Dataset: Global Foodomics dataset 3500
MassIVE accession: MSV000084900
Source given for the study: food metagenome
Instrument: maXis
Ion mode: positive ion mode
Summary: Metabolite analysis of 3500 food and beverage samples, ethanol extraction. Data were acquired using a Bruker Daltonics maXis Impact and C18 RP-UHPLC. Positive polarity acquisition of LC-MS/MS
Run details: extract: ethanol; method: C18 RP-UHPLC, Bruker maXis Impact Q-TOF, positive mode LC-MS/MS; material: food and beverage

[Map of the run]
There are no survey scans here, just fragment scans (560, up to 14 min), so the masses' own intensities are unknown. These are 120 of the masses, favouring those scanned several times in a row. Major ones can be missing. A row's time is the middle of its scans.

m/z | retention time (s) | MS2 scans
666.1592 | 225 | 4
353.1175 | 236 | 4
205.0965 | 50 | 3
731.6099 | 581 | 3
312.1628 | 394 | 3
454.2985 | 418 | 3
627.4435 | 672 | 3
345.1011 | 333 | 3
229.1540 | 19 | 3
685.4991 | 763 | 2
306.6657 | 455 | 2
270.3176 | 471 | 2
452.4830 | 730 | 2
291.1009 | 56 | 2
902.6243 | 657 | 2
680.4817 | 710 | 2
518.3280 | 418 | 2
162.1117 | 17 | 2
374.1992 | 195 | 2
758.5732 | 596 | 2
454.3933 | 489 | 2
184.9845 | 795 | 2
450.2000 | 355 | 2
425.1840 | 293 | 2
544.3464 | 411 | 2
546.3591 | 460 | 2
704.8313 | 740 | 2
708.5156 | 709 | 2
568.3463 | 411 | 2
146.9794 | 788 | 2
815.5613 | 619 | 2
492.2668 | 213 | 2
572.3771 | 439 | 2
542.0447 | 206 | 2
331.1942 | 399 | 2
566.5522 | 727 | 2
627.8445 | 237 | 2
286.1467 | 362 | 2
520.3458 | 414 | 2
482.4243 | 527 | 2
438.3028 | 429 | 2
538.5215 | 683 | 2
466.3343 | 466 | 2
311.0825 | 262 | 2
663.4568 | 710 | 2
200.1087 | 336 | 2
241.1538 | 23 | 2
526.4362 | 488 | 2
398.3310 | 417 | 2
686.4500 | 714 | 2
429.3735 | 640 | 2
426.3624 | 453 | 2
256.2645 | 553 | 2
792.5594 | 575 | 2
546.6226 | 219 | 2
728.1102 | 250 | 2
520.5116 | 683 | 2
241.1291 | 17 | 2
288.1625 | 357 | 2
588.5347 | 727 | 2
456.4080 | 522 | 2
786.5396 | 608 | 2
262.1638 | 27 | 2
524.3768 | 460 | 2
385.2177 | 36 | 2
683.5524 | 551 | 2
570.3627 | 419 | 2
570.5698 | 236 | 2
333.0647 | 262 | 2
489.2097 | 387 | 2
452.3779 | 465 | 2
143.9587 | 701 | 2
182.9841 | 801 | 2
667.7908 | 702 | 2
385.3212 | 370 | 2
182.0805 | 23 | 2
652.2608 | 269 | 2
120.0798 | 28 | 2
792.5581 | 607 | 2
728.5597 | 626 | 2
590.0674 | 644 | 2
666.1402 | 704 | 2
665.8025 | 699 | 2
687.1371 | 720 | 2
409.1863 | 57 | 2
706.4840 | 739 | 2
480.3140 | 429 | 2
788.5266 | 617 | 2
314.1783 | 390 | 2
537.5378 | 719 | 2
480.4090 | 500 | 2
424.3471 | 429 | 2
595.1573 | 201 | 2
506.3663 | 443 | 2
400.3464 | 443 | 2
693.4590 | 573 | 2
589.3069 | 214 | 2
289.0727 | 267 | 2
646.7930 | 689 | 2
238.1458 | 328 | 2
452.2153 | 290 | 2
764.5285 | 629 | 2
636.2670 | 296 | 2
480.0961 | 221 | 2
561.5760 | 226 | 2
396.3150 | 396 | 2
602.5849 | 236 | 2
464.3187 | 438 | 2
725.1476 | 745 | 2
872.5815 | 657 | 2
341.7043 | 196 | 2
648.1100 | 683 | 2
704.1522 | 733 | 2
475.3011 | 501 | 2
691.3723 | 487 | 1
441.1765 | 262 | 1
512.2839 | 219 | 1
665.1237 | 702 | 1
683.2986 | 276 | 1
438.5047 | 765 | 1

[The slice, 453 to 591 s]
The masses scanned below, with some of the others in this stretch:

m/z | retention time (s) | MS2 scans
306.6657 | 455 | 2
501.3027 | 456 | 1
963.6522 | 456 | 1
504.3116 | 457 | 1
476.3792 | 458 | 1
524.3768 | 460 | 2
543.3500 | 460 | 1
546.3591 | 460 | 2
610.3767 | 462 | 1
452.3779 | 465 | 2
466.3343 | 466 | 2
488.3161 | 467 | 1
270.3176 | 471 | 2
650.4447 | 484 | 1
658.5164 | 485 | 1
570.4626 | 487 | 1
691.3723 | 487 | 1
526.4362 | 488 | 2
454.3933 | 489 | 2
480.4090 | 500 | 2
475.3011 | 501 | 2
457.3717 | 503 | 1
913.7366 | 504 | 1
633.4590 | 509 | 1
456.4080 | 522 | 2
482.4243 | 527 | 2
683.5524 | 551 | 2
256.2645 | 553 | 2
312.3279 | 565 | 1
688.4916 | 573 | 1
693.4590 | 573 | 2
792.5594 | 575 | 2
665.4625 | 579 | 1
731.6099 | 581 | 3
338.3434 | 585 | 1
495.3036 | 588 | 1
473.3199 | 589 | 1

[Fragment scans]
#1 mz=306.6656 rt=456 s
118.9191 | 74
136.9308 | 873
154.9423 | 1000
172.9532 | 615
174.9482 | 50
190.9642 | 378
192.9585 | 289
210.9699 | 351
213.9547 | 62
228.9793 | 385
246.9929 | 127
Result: Likely inorganic or metal-containing ion.

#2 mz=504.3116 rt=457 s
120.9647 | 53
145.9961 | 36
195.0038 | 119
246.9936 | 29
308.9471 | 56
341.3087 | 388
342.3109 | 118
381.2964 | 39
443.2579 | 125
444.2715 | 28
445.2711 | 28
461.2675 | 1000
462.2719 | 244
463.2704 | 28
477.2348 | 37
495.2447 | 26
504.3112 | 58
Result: Tentatively the lipid LPE 18:0 (C23H48NO7P, [M+Na]+). This scan alone may not settle the call.
Assigned peaks: m/z 341.3087 C21H41O3+ | m/z 443.2579 C21H41NaO6P+ | m/z 461.2675 C21H43NaO7P+ | m/z 504.3112 C23H48NNaO7P+ (precursor)

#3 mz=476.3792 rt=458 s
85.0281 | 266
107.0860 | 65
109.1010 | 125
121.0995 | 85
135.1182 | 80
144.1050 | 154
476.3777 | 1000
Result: Tentative composition C29H50NO4+. This scan alone may not settle the call.
Assigned peaks: m/z 85.0281 C4H5O2+ | m/z 107.0860 C8H11+ | m/z 109.1010 C8H13+ | m/z 121.0995 C9H13+ | m/z 135.1182 C10H15+ | m/z 476.3777 C29H50NO4+ (precursor)

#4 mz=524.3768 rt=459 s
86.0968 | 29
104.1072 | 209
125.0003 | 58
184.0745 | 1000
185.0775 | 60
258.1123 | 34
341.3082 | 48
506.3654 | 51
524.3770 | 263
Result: Ion formula C26H55NO7P+; adduct and structure open. This scan alone may not settle the call.
Assigned peaks: m/z 104.1072 C5H14NO+ | m/z 125.0003 C2H6O4P+ | m/z 506.3654 C26H53NO6P+

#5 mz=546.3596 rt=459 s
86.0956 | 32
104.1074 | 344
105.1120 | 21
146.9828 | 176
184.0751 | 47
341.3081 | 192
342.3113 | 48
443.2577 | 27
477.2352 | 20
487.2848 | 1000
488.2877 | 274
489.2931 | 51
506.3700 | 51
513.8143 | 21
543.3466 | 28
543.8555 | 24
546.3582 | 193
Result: Tentatively the lipid LPC 18:0 (C26H54NO7P, [M+Na]+).
Assigned peaks: m/z 104.1074 C5H14NO+ | m/z 487.2848 C23H45NaO7P+

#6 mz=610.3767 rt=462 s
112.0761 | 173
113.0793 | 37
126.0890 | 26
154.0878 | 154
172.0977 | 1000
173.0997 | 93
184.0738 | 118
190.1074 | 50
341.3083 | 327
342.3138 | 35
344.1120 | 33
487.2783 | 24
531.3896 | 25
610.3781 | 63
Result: Likely formula C29H56NO10P ([M+H]+, ion C29H57NO10P+).
Assigned peaks: m/z 112.0761 C6H10NO+ | m/z 154.0878 C8H12NO2+ | m/z 172.0977 C8H14NO3+ | m/z 190.1074 C8H16NO4+ | m/z 341.3083 C21H41O3+ | m/z 610.3781 C29H57NO10P+ (precursor)
Candidates for C29H56NO10P [M+H]+, with the chance of each: 24% CCCCCCCCCCCCCCCCCC(=O)OCC(O)COP(=O)(O)OCC(NC(=O)CCCC)C(=O)O | 3% CCCCCCCCCCCCCCCCCC(=O)OCC(O)COP(=O)(O)OCCNC(=O)CCCCC(=O)O (in silico) | 73% something else

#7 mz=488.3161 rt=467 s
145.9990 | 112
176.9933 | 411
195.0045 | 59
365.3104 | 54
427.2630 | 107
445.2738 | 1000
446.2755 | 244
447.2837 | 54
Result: Probably LPE O-18:1, C23H48NO6P, as [M+Na]+.
Assigned peaks: m/z 427.2630 C21H41NaO5P+ | m/z 445.2738 C21H43NaO6P+

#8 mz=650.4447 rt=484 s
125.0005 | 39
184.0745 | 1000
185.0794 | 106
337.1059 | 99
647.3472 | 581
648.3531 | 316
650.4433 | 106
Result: Likely formula C33H64NO9P ([M+H]+, ion C33H65NO9P+).

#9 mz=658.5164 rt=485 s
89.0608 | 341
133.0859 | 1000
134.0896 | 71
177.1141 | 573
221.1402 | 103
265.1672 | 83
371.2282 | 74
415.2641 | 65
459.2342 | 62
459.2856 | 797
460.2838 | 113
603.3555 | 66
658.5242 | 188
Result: Tentative composition C33H72NO11+.
Assigned peaks: m/z 89.0608 C4H9O2+ | m/z 133.0859 C6H13O3+ | m/z 371.2282 C16H35O9+

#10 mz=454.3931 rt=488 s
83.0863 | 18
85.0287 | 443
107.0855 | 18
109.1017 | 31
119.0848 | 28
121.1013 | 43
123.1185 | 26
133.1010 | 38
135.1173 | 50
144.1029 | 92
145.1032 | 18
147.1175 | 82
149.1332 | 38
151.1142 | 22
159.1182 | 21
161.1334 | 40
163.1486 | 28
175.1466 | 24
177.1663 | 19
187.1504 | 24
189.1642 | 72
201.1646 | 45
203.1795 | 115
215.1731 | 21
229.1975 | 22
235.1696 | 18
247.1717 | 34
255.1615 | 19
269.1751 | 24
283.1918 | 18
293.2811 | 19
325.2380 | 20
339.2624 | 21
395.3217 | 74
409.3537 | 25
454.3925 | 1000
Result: Tentative composition C27H52NO4+.
Assigned peaks: m/z 85.0287 C4H5O2+ | m/z 109.1017 C8H13+ | m/z 119.0848 C9H11+ | m/z 121.1013 C9H13+ | m/z 123.1185 C9H15+ | m/z 133.1010 C10H13+ | m/z 135.1173 C10H15+ | m/z 144.1029 C7H14NO2+ | m/z 147.1175 C11H15+ | m/z 149.1332 C11H17+ | m/z 159.1182 C12H15+ | m/z 161.1334 C12H17+ | m/z 163.1486 C12H19+ | m/z 175.1466 C13H19+ | m/z 189.1642 C14H21+ | m/z 201.1646 C15H21+ | m/z 203.1795 C15H23+ | m/z 229.1975 C17H25+ | m/z 235.1696 C15H23O2+ | m/z 247.1717 C16H23O2+ | m/z 255.1615 C14H23O4+ | m/z 269.1751 C15H25O4+ | m/z 283.1918 C16H27O4+ | m/z 293.2811 C20H37O+ | m/z 325.2380 C19H33O4+ | m/z 454.3925 C27H52NO4+ (precursor)

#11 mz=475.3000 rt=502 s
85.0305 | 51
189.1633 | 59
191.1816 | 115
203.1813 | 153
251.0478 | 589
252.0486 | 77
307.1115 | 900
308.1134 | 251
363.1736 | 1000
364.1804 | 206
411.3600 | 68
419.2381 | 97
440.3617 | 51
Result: Likely formula C28H43O4P ([M+H]+, ion C28H44O4P+).
Assigned peaks: m/z 189.1633 C14H21+ | m/z 203.1813 C15H23+ | m/z 307.1115 C16H20O4P+ | m/z 363.1736 C20H28O4P+ | m/z 419.2381 C24H36O4P+

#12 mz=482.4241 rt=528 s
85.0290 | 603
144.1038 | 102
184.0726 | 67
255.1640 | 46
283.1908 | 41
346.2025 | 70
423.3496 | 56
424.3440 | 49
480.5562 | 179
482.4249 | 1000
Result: Tentative composition C29H56NO4+.
Assigned peaks: m/z 85.0290 C4H5O2+ | m/z 283.1908 C16H27O4+ | m/z 423.3496 C26H47O4+ | m/z 424.3440 C25H46NO4+ | m/z 482.4249 C29H56NO4+ (precursor)

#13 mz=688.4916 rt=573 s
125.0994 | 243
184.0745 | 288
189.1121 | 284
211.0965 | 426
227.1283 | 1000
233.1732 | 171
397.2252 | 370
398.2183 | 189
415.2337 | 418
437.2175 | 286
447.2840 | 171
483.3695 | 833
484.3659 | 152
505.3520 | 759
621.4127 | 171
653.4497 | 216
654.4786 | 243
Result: Tentative composition C37H71NO8P+.
Assigned peaks: m/z 189.1121 C9H17O4+ | m/z 211.0965 C11H15O4+ | m/z 227.1283 C12H19O4+ | m/z 233.1732 C12H25O4+ | m/z 447.2840 C23H44O6P+ | m/z 653.4497 C37H66O7P+

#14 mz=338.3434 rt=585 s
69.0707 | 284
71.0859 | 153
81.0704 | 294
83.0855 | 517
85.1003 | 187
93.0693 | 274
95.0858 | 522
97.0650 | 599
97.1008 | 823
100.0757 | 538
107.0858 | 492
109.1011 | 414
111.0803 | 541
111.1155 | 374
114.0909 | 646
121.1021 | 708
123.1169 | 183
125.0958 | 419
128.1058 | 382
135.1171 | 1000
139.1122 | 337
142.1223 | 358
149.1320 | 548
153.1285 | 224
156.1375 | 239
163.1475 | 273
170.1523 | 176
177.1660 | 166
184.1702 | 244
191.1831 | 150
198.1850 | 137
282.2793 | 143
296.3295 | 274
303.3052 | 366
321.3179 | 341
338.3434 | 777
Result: Tentatively the lipid FA 22:1 amide (C22H43NO, [M+H]+).
Assigned peaks: m/z 69.0707 C5H9+ | m/z 71.0859 C5H11+ | m/z 81.0704 C6H9+ | m/z 83.0855 C6H11+ | m/z 85.1003 C6H13+ | m/z 93.0693 C7H9+ | m/z 95.0858 C7H11+ | m/z 97.0650 C6H9O+ | m/z 97.1008 C7H13+ | m/z 100.0757 C5H10NO+ | m/z 107.0858 C8H11+ | m/z 109.1011 C8H13+ | m/z 111.0803 C7H11O+ | m/z 111.1155 C8H15+ | m/z 114.0909 C6H12NO+ | m/z 121.1021 C9H13+ | m/z 123.1169 C9H15+ | m/z 125.0958 C8H13O+ | m/z 128.1058 C7H14NO+ | m/z 135.1171 C10H15+ | m/z 139.1122 C9H15O+ | m/z 142.1223 C8H16NO+ | m/z 149.1320 C11H17+ | m/z 153.1285 C10H17O+ | m/z 156.1375 C9H18NO+ | m/z 163.1475 C12H19+ | m/z 170.1523 C10H20NO+ | m/z 184.1702 C11H22NO+ | m/z 198.1850 C12H24NO+ | m/z 282.2793 C18H36NO+ | m/z 296.3295 C20H42N+ | m/z 303.3052 C22H39+ | m/z 321.3179 C22H41O+ | m/z 338.3434 C22H44NO+ (precursor)

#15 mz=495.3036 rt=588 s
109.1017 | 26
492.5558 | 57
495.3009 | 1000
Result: Tentative composition C33H39N2O2+. This scan alone may not settle the call.

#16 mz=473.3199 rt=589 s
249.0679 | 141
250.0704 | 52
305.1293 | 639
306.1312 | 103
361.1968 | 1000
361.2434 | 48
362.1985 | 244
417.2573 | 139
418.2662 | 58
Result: Likely formula C29H45O3P ([M+H]+, ion C29H46O3P+).

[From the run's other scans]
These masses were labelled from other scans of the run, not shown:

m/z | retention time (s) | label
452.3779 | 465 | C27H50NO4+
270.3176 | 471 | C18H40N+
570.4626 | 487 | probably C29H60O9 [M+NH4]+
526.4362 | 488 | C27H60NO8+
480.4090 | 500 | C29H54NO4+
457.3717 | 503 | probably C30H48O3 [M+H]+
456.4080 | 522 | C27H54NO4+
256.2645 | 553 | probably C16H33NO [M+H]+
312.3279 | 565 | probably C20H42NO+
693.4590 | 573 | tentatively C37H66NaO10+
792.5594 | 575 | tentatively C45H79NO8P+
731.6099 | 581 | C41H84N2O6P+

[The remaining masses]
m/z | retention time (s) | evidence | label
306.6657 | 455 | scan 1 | probably an inorganic or metal-containing ion
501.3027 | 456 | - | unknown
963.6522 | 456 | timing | probably [2M+H]+ of the molecule that gives 504.3116 (tentatively LPE 18:0)
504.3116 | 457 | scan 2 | tentatively LPE 18:0, C23H48NO7P [M+Na]+
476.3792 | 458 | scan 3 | tentatively C29H50NO4+
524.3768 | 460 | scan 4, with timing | probably [M+H]+ of the molecule that gives 546.3591 (tentatively LPC 18:0)
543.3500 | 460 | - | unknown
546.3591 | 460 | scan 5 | tentatively LPC 18:0, C26H54NO7P [M+Na]+
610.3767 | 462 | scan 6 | probably C29H56NO10P [M+H]+
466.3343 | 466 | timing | probably [M+H]+ of the molecule that gives 488.3161 (likely LPE O-18:1)
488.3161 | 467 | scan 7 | likely LPE O-18:1, C23H48NO6P [M+Na]+
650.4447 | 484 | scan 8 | probably C33H64NO9P [M+H]+
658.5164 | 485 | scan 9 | tentatively C33H72NO11+
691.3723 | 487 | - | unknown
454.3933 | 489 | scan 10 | tentatively C27H52NO4+
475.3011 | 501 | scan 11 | probably C28H43O4P [M+H]+
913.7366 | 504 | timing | probably [2M+H]+ of the molecule that gives 457.3717 (C30H48O3)
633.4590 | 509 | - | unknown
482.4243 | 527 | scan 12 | tentatively C29H56NO4+
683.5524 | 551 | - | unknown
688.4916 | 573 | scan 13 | tentatively C37H71NO8P+
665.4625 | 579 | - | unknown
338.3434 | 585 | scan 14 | tentatively FA 22:1 amide, C22H43NO [M+H]+, usually a lab contaminant
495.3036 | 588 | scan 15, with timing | tentatively C33H39N2O2+, though it may just be [M+Na]+ of the molecule that gives 473.3199 (C29H45O3P)
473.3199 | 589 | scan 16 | probably C29H45O3P [M+H]+

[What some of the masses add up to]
- At 457 s, 2 masses probably come from one molecule, tentatively LPE 18:0 (C23H48NO7P): 504.3116 [M+Na]+ and 963.6522 [2M+H]+.
- At 460 s, 2 masses probably come from one molecule, tentatively LPC 18:0 (C26H54NO7P): 546.3591 [M+Na]+ and 524.3768 [M+H]+.
- At 467 s, 2 masses probably come from one molecule, likely LPE O-18:1 (C23H48NO6P): 488.3161 [M+Na]+ and 466.3343 [M+H]+.
- At 503 s, 2 masses probably come from one molecule, C30H48O3: 457.3717 [M+H]+ and 913.7366 [2M+H]+.